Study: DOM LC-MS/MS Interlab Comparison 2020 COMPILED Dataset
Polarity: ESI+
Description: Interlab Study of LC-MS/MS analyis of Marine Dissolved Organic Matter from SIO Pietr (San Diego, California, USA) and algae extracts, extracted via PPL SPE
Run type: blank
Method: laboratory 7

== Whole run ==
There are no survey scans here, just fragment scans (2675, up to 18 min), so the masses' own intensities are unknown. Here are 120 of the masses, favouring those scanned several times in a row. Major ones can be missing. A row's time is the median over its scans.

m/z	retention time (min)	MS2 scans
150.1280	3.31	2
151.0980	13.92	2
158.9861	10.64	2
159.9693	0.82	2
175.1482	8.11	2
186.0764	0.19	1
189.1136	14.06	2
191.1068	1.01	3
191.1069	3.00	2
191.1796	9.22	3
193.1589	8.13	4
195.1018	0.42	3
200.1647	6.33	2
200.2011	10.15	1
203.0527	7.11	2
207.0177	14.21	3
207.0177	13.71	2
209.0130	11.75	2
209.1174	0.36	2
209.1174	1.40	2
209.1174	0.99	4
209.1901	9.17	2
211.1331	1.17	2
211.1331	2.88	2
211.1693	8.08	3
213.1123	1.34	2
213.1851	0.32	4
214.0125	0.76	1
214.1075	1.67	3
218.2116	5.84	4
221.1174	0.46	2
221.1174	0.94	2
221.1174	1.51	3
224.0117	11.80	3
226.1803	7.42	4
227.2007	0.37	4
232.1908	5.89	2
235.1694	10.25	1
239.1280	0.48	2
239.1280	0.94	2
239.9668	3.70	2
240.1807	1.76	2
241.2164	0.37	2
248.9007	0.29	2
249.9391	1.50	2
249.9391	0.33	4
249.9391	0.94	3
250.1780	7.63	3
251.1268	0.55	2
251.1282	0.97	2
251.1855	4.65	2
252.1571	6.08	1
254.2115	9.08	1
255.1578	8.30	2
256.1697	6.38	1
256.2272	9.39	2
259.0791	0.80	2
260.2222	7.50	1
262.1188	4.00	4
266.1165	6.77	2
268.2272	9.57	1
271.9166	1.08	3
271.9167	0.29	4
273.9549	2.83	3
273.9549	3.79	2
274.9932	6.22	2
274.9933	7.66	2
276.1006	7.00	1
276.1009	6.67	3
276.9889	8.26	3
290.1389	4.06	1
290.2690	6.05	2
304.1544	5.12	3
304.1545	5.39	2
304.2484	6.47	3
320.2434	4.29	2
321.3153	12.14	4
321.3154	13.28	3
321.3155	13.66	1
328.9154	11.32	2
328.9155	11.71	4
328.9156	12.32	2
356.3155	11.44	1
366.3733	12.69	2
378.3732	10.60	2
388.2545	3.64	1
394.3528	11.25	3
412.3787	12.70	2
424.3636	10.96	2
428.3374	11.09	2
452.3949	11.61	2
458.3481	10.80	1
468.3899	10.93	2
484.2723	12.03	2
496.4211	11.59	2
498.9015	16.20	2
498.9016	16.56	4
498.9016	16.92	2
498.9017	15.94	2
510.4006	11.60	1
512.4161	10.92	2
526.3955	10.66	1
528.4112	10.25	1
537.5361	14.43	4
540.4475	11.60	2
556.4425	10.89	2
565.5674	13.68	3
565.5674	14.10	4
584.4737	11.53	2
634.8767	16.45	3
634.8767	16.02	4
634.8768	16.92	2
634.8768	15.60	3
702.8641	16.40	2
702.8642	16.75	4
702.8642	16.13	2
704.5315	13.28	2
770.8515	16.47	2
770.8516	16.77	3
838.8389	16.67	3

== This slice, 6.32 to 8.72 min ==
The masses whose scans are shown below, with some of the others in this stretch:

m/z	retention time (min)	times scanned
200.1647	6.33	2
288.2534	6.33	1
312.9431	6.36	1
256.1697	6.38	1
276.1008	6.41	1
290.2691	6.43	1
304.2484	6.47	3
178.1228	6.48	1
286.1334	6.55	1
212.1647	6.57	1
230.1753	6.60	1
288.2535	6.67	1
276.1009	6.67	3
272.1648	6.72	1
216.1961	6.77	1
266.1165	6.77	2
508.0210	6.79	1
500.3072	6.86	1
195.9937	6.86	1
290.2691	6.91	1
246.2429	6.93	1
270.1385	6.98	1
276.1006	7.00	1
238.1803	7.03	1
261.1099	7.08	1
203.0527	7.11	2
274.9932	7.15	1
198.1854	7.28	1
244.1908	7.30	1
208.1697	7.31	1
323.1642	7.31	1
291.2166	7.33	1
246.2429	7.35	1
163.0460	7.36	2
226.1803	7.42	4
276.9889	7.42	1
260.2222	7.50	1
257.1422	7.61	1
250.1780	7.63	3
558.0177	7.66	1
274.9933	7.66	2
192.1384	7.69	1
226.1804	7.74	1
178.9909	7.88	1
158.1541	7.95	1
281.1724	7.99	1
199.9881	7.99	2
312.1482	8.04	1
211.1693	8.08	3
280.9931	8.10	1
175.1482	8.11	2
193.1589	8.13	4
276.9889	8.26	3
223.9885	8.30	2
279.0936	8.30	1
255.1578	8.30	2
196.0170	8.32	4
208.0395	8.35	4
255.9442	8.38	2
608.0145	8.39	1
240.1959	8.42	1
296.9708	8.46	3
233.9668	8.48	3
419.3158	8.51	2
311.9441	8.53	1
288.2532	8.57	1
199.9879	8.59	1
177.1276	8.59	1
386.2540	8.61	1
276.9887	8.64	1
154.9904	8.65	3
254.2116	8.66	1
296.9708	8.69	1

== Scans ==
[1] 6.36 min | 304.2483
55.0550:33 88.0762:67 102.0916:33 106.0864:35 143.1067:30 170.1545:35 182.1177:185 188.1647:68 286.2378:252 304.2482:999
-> Composition C16H34NO4+; not identified further.
Peak assignments:
- m/z 55.0550 C4H7+
- m/z 88.0762 C4H10NO+
- m/z 102.0916 C5H12NO+
- m/z 106.0864 C4H12NO2+ loss of C12H22O2
- m/z 143.1067 C8H15O2+ loss of C8H19NO2
- m/z 170.1545 C10H20NO+ loss of C6H14O3
- m/z 188.1647 C10H22NO2+ loss of C6H12O2
- m/z 286.2378 C16H32NO3+ loss of H2O
- m/z 304.2482 C16H34NO4+ (precursor)

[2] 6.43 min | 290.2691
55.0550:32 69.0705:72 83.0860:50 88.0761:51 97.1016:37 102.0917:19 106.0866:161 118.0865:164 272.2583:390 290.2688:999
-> C16H36NO3+; most likely C16H35NO3 as [M+H]+. No structure assigned.
Peak assignments:
- m/z 55.0550 C4H7+
- m/z 69.0705 C5H9+
- m/z 83.0860 C6H11+
- m/z 88.0761 C4H10NO+
- m/z 97.1016 C7H13+
- m/z 102.0917 C5H12NO+ loss of C11H24O2
- m/z 106.0866 C4H12NO2+ loss of C12H24O
- m/z 118.0865 C5H12NO2+ loss of C11H24O
- m/z 272.2583 C16H34NO2+ loss of H2O
- m/z 290.2688 C16H36NO3+ (precursor)
Candidates for C16H35NO3 [M+H]+, with the chance of each:
- 1-[bis(2-hydroxyethyl)amino]dodecan-2-ol, CCCCCCCCCCC(O)CN(CCO)CCO 0.14
- something else 0.86

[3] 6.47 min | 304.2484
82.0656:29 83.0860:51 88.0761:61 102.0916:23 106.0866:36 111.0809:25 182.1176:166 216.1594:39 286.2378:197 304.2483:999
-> Composition C16H34NO4+; not identified further.
Peak assignments:
- m/z 82.0656 C5H8N+
- m/z 83.0860 C6H11+
- m/z 88.0761 C4H10NO+
- m/z 102.0916 C5H12NO+
- m/z 106.0866 C4H12NO2+ loss of C12H22O2
- m/z 111.0809 C7H11O+
- m/z 216.1594 C11H22NO3+ loss of C5H12O
- m/z 286.2378 C16H32NO3+ loss of H2O
- m/z 304.2483 C16H34NO4+ (precursor)

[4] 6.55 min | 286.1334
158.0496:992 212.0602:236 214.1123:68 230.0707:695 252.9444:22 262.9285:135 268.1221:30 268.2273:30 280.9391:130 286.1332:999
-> C11H20N5O2S+; most likely C11H19N5O2S as [M+H]+. No structure assigned. Class: Triazines.
Peak assignments:
- m/z 212.0602 C7H10N5OS+ loss of C4H10O
- m/z 214.1123 C8H16N5S+ loss of C3H4O2
- m/z 230.0707 C7H12N5O2S+ loss of C4H8
- m/z 286.1332 C11H20N5O2S+ (precursor)
Candidates for C11H19N5O2S [M+H]+, with the chance of each:
- CSc1nc(NCCC(=O)O)nc(NC(C)(C)C)n1 (in silico) 0.06
- CNc1nc(NC(C)(C)C)nc(SCCC(=O)O)n1 0.06
- something else 0.88

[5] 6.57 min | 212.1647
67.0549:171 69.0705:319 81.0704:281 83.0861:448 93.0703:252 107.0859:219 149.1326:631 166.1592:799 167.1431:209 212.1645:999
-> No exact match. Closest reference: Dodecanedioic acid, O=C(O)CCCCCCCCCCC(=O)O ([M+H-H2O]+ 213.1485), shifted by -0.9840 (+HN -O). 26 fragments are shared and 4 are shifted. Ion formula C12H22NO2+. The link is tentative.
Peak assignments:
- m/z 67.0549 C5H7+ loss of C7H15NO2
- m/z 69.0705 C5H9+ loss of C7H13NO2
- m/z 81.0704 C6H9+ loss of C6H13NO2
- m/z 83.0861 C6H11+ loss of C6H11NO2
- m/z 93.0703 C7H9+ loss of C5H13NO2
- m/z 107.0859 C8H11+ loss of C4H11NO2
- m/z 149.1326 C11H17+ loss of CH5NO2
- m/z 166.1592 C11H20N+ loss of CH2O2
- m/z 167.1431 C11H19O+ loss of CH3NO
- m/z 212.1645 C12H22NO2+ (precursor)

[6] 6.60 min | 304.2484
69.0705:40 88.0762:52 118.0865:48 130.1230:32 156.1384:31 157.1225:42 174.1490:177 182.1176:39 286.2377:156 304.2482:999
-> Composition C16H34NO4+; not identified further.
Peak assignments:
- m/z 69.0705 C5H9+
- m/z 88.0762 C4H10NO+
- m/z 118.0865 C5H12NO2+ loss of C11H22O2
- m/z 130.1230 C7H16NO+ loss of C9H18O3
- m/z 156.1384 C9H18NO+ loss of C7H16O3
- m/z 157.1225 C9H17O2+ loss of C7H17NO2
- m/z 174.1490 C9H20NO2+ loss of C7H14O2
- m/z 286.2377 C16H32NO3+ loss of H2O
- m/z 304.2482 C16H34NO4+ (precursor)

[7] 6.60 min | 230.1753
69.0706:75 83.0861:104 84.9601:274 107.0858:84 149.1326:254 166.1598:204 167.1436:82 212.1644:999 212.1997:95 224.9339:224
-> C12H24NO3+; most likely C12H23NO3 as [M+H]+. No structure assigned.
Peak assignments:
- m/z 69.0706 C5H9+ loss of C7H15NO3
- m/z 83.0861 C6H11+ loss of C6H13NO3
- m/z 107.0858 C8H11+
- m/z 149.1326 C11H17+
- m/z 166.1598 C11H20N+ loss of CH2O2 + H2O
- m/z 167.1436 C11H19O+ loss of CH5NO2
- m/z 212.1644 C12H22NO2+ loss of H2O
Candidates for C12H23NO3 [M+H]+, with the chance of each:
- 12-amino-12-oxododecanoic acid, NC(=O)CCCCCCCCCCC(=O)O (in silico) 0.21
- something else 0.79

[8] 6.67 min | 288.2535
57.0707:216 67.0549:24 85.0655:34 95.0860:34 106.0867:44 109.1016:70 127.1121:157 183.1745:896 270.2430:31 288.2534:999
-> Composition C16H34NO3+; not identified further.
Peak assignments:
- m/z 57.0707 C4H9+
- m/z 106.0867 C4H12NO2+ loss of C12H22O
- m/z 109.1016 C8H13+
- m/z 127.1121 C8H15O+ loss of C8H19NO2
- m/z 183.1745 C12H23O+ loss of C4H11NO2
- m/z 288.2534 C16H34NO3+ (precursor)

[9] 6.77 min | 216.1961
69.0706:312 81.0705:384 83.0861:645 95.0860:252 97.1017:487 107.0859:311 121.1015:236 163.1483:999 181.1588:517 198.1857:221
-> Composition C12H26NO2+; not identified further.
Peak assignments:
- m/z 69.0706 C5H9+ loss of C7H17NO2
- m/z 81.0705 C6H9+
- m/z 83.0861 C6H11+ loss of C6H15NO2
- m/z 95.0860 C7H11+
- m/z 97.1017 C7H13+ loss of C5H13NO2
- m/z 107.0859 C8H11+
- m/z 121.1015 C9H13+
- m/z 163.1483 C12H19+ loss of 2 H2O + NH3
- m/z 181.1588 C12H21O+ loss of H2O + NH3
- m/z 198.1857 C12H24NO+ loss of H2O

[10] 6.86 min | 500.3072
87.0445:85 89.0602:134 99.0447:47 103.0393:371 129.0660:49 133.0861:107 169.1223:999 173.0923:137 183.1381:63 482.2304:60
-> C22H46NO11+; most likely C22H42O11 as [M+NH4]+. No structure assigned.
Peak assignments:
- m/z 87.0445 C4H7O2+
- m/z 89.0602 C4H9O2+
- m/z 99.0447 C5H7O2+
- m/z 103.0393 C4H7O3+
- m/z 133.0861 C6H13O3+
- m/z 169.1223 C10H17O2+
- m/z 183.1381 C11H19O2+

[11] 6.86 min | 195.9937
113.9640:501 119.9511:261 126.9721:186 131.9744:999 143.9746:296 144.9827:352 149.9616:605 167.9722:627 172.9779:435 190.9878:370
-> Reads as inorganic or metal-containing ion.

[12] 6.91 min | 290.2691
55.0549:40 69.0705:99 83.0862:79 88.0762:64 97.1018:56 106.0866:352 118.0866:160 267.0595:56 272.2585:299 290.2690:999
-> C16H36NO3+; most likely C16H35NO3 as [M+H]+. No structure assigned.
Peak assignments:
- m/z 55.0549 C4H7+
- m/z 69.0705 C5H9+
- m/z 83.0862 C6H11+
- m/z 88.0762 C4H10NO+
- m/z 97.1018 C7H13+
- m/z 106.0866 C4H12NO2+ loss of C12H24O
- m/z 118.0866 C5H12NO2+ loss of C11H24O
- m/z 272.2585 C16H34NO2+ loss of H2O
- m/z 290.2690 C16H36NO3+ (precursor)

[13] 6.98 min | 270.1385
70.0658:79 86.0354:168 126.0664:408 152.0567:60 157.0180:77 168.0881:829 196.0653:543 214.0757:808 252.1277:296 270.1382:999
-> C11H20N5OS+; most likely C11H19N5OS as [M+H]+. No structure assigned.
Peak assignments:
- m/z 70.0658 C4H8N+
- m/z 126.0664 C5H8N3O+ loss of C6H12N2S
- m/z 152.0567 C5H6N5O+ loss of C6H14S
- m/z 157.0180 C4H5N4OS+ loss of C7H15N
- m/z 168.0881 C6H10N5O+ loss of C5H10S
- m/z 196.0653 C7H10N5S+ loss of C4H10O
- m/z 214.0757 C7H12N5OS+ loss of C4H8
- m/z 252.1277 C11H18N5S+ loss of H2O
- m/z 270.1382 C11H20N5OS+ (precursor)
Candidates for C11H19N5OS [M+H]+, with the chance of each:
- CS(=O)c1nc(NC2CC2)nc(NC(C)(C)C)n1 0.49
- something else 0.51

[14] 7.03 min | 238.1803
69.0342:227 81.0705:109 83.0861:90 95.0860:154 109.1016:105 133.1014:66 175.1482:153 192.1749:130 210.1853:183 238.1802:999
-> Composition C14H24NO2+; not identified further.
Peak assignments:
- m/z 69.0342 C4H5O+ loss of C10H19NO
- m/z 81.0705 C6H9+ loss of C8H15NO2
- m/z 83.0861 C6H11+ loss of C8H13NO2
- m/z 95.0860 C7H11+ loss of C7H13NO2
- m/z 109.1016 C8H13+ loss of C6H11NO2
- m/z 133.1014 C10H13+ loss of C4H11NO2
- m/z 175.1482 C13H19+ loss of CH5NO2
- m/z 192.1749 C13H22N+ loss of CH2O2
- m/z 210.1853 C13H24NO+ loss of CO
- m/z 238.1802 C14H24NO2+ (precursor)

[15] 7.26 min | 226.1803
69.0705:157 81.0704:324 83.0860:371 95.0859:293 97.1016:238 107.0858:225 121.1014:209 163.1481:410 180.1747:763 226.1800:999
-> Composition C13H24NO2+; not identified further.
Peak assignments:
- m/z 69.0705 C5H9+ loss of C8H15NO2
- m/z 81.0704 C6H9+ loss of C7H15NO2
- m/z 83.0860 C6H11+ loss of C7H13NO2
- m/z 95.0859 C7H11+ loss of C6H13NO2
- m/z 97.1016 C7H13+ loss of C6H11NO2
- m/z 107.0858 C8H11+ loss of C5H13NO2
- m/z 121.1014 C9H13+ loss of C4H11NO2
- m/z 163.1481 C12H19+ loss of CH5NO2
- m/z 180.1747 C12H22N+ loss of CH2O2
- m/z 226.1800 C13H24NO2+ (precursor)
Candidates, with the chance of each:
- 13-amino-13-oxotridecanoic acid, NC(=O)CCCCCCCCCCCC(=O)O as [M+H-H2O]+ (in silico) 0.09
- azacyclotetradecane-2,14-dione, O=C1CCCCCCCCCCCC(=O)N1 as [M+H]+ 0.03
- 12-(methylamino)-12-oxododecanoic acid, CNC(=O)CCCCCCCCCCC(=O)O as [M+H-H2O]+ 0.03
- something else 0.85

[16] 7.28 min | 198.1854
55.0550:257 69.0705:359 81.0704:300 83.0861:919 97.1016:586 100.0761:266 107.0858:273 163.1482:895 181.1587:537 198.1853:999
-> Composition C12H24NO+; not identified further.
Peak assignments:
- m/z 55.0550 C4H7+ loss of C8H17NO
- m/z 69.0705 C5H9+ loss of C7H15NO
- m/z 81.0704 C6H9+ loss of C6H15NO
- m/z 83.0861 C6H11+ loss of C6H13NO
- m/z 97.1016 C7H13+ loss of C5H11NO
- m/z 100.0761 C5H10NO+ loss of C7H14
- m/z 107.0858 C8H11+
- m/z 163.1482 C12H19+ loss of H2O + NH3
- m/z 181.1587 C12H21O+ loss of NH3
- m/z 198.1853 C12H24NO+ (precursor)

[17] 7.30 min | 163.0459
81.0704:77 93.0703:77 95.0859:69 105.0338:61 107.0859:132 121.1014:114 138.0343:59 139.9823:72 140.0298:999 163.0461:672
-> No formula scored well. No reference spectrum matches.

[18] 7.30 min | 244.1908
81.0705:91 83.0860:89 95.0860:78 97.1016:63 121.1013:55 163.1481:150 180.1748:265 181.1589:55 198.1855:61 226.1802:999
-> C13H26NO3+; most likely C13H25NO3 as [M+H]+. No structure assigned.
Peak assignments:
- m/z 81.0705 C6H9+ loss of C7H17NO3
- m/z 83.0860 C6H11+ loss of C7H15NO3
- m/z 95.0860 C7H11+ loss of C6H15NO3
- m/z 97.1016 C7H13+ loss of C6H13NO3
- m/z 121.1013 C9H13+
- m/z 163.1481 C12H19+
- m/z 180.1748 C12H22N+ loss of CH2O2 + H2O
- m/z 181.1589 C12H21O+ loss of CH5NO2
- m/z 198.1855 C12H24NO+ loss of CH2O2
- m/z 226.1802 C13H24NO2+ loss of H2O
Candidates for C13H25NO3 [M+H]+, with the chance of each:
- 13-amino-13-oxotridecanoic acid, NC(=O)CCCCCCCCCCCC(=O)O (in silico) 0.21
- something else 0.79

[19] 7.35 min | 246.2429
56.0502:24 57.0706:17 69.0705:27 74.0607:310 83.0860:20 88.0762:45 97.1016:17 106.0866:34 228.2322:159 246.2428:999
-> C14H32NO2+; most likely C14H31NO2 as [M+H]+. No structure assigned. Class: Organonitrogen compounds.
Peak assignments:
- m/z 56.0502 C3H6N+
- m/z 57.0706 C4H9+ loss of C10H23NO2
- m/z 69.0705 C5H9+
- m/z 74.0607 C3H8NO+ loss of C11H24O
- m/z 83.0860 C6H11+
- m/z 88.0762 C4H10NO+ loss of C10H22O
- m/z 97.1016 C7H13+
- m/z 106.0866 C4H12NO2+ loss of C10H20
- m/z 228.2322 C14H30NO+ loss of H2O
- m/z 246.2428 C14H32NO2+ (precursor)
Candidates for C14H31NO2 [M+H]+, with the chance of each:
- 2-(2-hydroxyethylamino)dodecan-1-ol, CCCCCCCCCCC(CO)NCCO 0.34
- 1-(2-hydroxyethylamino)dodecan-2-ol, CCCCCCCCCCC(O)CNCCO 0.09
- something else 0.57

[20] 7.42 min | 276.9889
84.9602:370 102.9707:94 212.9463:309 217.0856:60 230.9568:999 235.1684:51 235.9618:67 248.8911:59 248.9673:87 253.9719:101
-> Reads as inorganic or metal-containing ion.

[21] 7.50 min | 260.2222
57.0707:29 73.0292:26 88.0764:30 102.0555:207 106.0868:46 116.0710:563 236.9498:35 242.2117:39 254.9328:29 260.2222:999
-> C14H30NO3+; most likely C14H29NO3 as [M+H]+. No structure assigned.
Peak assignments:
- m/z 57.0707 C4H9+
- m/z 73.0292 C3H5O2+ loss of C11H25NO
- m/z 88.0764 C4H10NO+ loss of C10H20O2
- m/z 102.0555 C4H8NO2+ loss of C10H22O
- m/z 106.0868 C4H12NO2+ loss of C10H18O
- m/z 116.0710 C5H10NO2+ loss of C9H20O
- m/z 242.2117 C14H28NO2+ loss of H2O
- m/z 260.2222 C14H30NO3+ (precursor)

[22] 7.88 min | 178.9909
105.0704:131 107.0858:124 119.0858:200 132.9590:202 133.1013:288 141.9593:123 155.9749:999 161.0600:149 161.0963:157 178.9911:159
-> Reads as inorganic or metal-containing ion.

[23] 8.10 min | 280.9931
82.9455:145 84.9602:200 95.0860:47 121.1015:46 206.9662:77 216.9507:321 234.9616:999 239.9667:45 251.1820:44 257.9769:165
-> Reads as inorganic or metal-containing ion.

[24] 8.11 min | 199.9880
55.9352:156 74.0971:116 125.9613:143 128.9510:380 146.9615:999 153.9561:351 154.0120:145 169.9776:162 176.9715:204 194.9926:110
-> Reads as inorganic or metal-containing ion.

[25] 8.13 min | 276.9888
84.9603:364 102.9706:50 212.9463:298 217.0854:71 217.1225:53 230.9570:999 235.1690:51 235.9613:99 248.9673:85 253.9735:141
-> Reads as inorganic or metal-containing ion.

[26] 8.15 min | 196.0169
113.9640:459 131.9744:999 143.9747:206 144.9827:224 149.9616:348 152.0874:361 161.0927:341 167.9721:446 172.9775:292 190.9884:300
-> Reads as inorganic or metal-containing ion.

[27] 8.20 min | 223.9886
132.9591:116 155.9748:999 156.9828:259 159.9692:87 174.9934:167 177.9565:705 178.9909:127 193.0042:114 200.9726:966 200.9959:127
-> Reads as inorganic or metal-containing ion.

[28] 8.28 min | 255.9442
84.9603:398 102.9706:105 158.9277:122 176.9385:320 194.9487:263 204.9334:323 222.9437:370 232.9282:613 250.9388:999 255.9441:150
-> Reads as inorganic or metal-containing ion.

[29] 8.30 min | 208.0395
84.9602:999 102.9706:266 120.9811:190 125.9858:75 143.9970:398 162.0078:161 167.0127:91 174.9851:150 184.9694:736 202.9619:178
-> Reads as inorganic or metal-containing ion.

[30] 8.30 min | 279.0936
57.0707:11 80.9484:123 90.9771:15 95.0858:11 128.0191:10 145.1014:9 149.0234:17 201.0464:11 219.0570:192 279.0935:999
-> Composition C18H16OP+; not identified further.

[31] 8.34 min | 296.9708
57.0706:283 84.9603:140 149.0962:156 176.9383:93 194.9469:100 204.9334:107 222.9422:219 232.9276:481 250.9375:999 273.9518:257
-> Reads as inorganic or metal-containing ion.

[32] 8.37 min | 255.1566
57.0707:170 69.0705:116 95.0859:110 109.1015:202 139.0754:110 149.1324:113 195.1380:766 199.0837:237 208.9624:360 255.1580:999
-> Low-mass fragments fit 69.0705 C5H9+. No formula scored well. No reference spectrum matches.

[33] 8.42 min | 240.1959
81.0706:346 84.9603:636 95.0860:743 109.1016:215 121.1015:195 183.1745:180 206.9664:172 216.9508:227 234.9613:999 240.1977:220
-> Composition C14H26NO2+; not identified further. A better scan would help confirm this.

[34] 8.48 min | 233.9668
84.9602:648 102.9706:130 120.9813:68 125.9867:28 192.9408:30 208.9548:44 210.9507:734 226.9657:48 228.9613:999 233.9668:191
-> Reads as inorganic or metal-containing ion.

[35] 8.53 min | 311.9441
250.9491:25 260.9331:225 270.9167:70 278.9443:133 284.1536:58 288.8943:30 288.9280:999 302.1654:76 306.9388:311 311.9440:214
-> Reads as inorganic or metal-containing ion.

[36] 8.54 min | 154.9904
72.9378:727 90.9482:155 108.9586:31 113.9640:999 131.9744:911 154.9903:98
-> Reads as inorganic or metal-containing ion.

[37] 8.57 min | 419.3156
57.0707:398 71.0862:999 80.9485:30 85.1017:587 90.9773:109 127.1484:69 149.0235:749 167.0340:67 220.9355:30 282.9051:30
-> C26H43O4+; most likely C26H42O4 as [M+H]+. No structure assigned.
Peak assignments:
- m/z 57.0707 C4H9+
- m/z 71.0862 C5H11+
- m/z 85.1017 C6H13+
- m/z 127.1484 C9H19+
- m/z 149.0235 C8H5O3+
- m/z 167.0340 C8H7O4+

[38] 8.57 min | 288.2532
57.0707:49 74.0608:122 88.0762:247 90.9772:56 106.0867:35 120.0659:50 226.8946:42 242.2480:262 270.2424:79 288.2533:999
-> C16H34NO3+; most likely C16H33NO3 as [M+H]+. No structure assigned.
Peak assignments:
- m/z 57.0707 C4H9+
- m/z 74.0608 C3H8NO+
- m/z 88.0762 C4H10NO+
- m/z 106.0867 C4H12NO2+ loss of C12H22O
- m/z 120.0659 C4H10NO3+ loss of C12H24
- m/z 242.2480 C15H32NO+ loss of CH2O2
- m/z 288.2533 C16H34NO3+ (precursor)
Candidates for C16H33NO3 [M+H]+, with the chance of each:
- 2-[dodecyl(2-hydroxyethyl)amino]acetic acid, CCCCCCCCCCCCN(CCO)CC(=O)O 0.25
- something else 0.75

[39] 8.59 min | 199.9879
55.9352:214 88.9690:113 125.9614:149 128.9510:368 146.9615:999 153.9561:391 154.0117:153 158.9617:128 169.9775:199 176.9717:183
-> Reads as inorganic or metal-containing ion.

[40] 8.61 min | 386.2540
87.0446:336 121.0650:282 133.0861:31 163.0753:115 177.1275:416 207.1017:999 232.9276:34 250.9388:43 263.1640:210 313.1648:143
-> Likely Cc1cc(CCC(=O)OCCOCCOCCO)cc(C(C)(C)C)c1O (C20H32O6, [M+NH4]+). Class: Benzene and substituted derivatives.
Peak assignments:
- m/z 87.0446 C4H7O2+
- m/z 121.0650 C8H9O+
- m/z 163.0753 C10H11O2+
- m/z 177.1275 C12H17O+ from *Cc1cc(C)c(O)c(C(C)(C)C)c1
- m/z 207.1017 C12H15O3+
- m/z 313.1648 C16H25O6+ from *c1cc(CCC(=O)OCCOCCOCCO)cc(C)c1O
Candidates for C20H32O6 [M+NH4]+, with the chance of each:
- Cc1cc(CCC(=O)OCCOCCOCCO)cc(C(C)(C)C)c1O 0.80
- something else 0.20

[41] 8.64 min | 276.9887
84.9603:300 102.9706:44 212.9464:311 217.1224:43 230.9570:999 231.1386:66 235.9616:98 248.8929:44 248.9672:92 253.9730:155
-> Reads as inorganic or metal-containing ion.

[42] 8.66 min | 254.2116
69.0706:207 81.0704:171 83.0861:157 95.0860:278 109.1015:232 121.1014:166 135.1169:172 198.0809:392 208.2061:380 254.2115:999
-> Composition C15H28NO2+; not identified further.
Peak assignments:
- m/z 69.0706 C5H9+ loss of C10H19NO2
- m/z 81.0704 C6H9+ loss of C9H19NO2
- m/z 83.0861 C6H11+ loss of C9H17NO2
- m/z 95.0860 C7H11+ loss of C8H17NO2
- m/z 109.1015 C8H13+ loss of C7H15NO2
- m/z 121.1014 C9H13+ loss of C6H15NO2
- m/z 135.1169 C10H15+ loss of C5H13NO2
- m/z 208.2061 C14H26N+ loss of CH2O2
- m/z 254.2115 C15H28NO2+ (precursor)

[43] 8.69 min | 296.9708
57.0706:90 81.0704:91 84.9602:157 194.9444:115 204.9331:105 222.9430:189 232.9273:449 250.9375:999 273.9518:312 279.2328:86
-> Reads as inorganic or metal-containing ion.

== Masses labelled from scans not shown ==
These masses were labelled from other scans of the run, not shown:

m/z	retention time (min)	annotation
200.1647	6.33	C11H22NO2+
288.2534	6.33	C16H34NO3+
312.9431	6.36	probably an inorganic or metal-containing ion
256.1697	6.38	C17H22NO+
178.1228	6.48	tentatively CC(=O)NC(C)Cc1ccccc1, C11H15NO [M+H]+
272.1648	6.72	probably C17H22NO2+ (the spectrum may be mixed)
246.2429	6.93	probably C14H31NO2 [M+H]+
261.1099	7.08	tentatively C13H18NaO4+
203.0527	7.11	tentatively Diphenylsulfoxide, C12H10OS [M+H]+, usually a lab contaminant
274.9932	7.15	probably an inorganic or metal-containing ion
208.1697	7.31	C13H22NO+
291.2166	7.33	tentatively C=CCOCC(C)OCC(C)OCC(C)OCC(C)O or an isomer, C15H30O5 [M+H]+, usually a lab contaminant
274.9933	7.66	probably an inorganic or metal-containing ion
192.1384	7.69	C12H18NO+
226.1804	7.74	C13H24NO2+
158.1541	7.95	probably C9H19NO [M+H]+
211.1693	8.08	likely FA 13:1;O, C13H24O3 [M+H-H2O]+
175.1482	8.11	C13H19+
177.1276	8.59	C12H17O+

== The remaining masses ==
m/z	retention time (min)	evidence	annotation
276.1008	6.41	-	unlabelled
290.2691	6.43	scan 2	probably C16H35NO3 [M+H]+
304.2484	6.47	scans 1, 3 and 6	C16H34NO4+
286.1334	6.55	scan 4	probably C11H19N5O2S [M+H]+
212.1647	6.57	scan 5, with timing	probably [M+H-H2O]+ of the molecule that gives 230.1753 (C12H23NO3)
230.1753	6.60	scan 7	probably C12H23NO3 [M+H]+
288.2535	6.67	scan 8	C16H34NO3+
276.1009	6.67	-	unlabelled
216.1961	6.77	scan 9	C12H26NO2+
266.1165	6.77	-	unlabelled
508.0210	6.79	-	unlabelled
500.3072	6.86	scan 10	probably C22H42O11 [M+NH4]+
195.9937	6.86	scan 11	probably an inorganic or metal-containing ion
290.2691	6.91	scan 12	probably C16H35NO3 [M+H]+
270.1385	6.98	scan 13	probably C11H19N5OS [M+H]+
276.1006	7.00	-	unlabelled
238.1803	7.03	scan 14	C14H24NO2+
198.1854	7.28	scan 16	C12H24NO+
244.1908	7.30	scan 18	probably C13H25NO3 [M+H]+
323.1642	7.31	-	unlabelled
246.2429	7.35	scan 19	probably C14H31NO2 [M+H]+
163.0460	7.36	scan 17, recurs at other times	unlabelled (perhaps background, or a peak's tail)
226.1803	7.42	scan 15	C13H24NO2+
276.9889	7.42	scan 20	probably an inorganic or metal-containing ion
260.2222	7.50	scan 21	probably C14H29NO3 [M+H]+
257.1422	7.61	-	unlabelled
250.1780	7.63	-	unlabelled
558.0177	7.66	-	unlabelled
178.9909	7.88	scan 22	probably an inorganic or metal-containing ion
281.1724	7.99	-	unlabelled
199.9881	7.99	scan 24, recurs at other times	probably an inorganic or metal-containing ion (perhaps background, or a peak's tail)
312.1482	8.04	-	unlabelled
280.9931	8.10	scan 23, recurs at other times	probably an inorganic or metal-containing ion (perhaps background, or a peak's tail)
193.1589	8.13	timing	probably [M+H-2H2O]+ of the molecule that gives 211.1693 (likely FA 13:1;O)
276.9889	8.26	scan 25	probably an inorganic or metal-containing ion
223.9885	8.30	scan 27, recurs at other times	probably an inorganic or metal-containing ion (perhaps background, or a peak's tail)
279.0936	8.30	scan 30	probably C18H16OP+
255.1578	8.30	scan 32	unlabelled
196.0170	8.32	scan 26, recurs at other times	probably an inorganic or metal-containing ion (perhaps background, or a peak's tail)
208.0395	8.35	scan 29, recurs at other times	probably an inorganic or metal-containing ion (perhaps background, or a peak's tail)
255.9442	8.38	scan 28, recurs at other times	probably an inorganic or metal-containing ion (perhaps background, or a peak's tail)
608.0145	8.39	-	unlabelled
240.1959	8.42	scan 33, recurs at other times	probably C14H26NO2+ (perhaps background, or a peak's tail)
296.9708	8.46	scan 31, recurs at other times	probably an inorganic or metal-containing ion (perhaps background, or a peak's tail)
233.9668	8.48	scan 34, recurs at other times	probably an inorganic or metal-containing ion (perhaps background, or a peak's tail)
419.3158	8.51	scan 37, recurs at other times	probably C26H42O4 [M+H]+ (perhaps background, or a peak's tail)
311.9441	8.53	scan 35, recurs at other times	probably an inorganic or metal-containing ion (perhaps background, or a peak's tail)
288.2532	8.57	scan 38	probably C16H33NO3 [M+H]+
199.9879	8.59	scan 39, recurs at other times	probably an inorganic or metal-containing ion (perhaps background, or a peak's tail)
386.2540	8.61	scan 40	likely Cc1cc(CCC(=O)OCCOCCOCCO)cc(C(C)(C)C)c1O, C20H32O6 [M+NH4]+, usually a lab contaminant
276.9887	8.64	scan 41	probably an inorganic or metal-containing ion
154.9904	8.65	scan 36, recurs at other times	probably an inorganic or metal-containing ion (perhaps background, or a peak's tail)
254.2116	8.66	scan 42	C15H28NO2+
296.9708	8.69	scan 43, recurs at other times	probably an inorganic or metal-containing ion (perhaps background, or a peak's tail)

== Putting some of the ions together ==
- At 6.60 min, 2 masses probably come from one molecule, C12H23NO3: 230.1753 [M+H]+ and 212.1647 [M+H-H2O]+.
- At 8.08 min, 2 masses probably come from one molecule, likely FA 13:1;O (C13H24O3): 211.1693 [M+H-H2O]+ and 193.1589 [M+H-2H2O]+.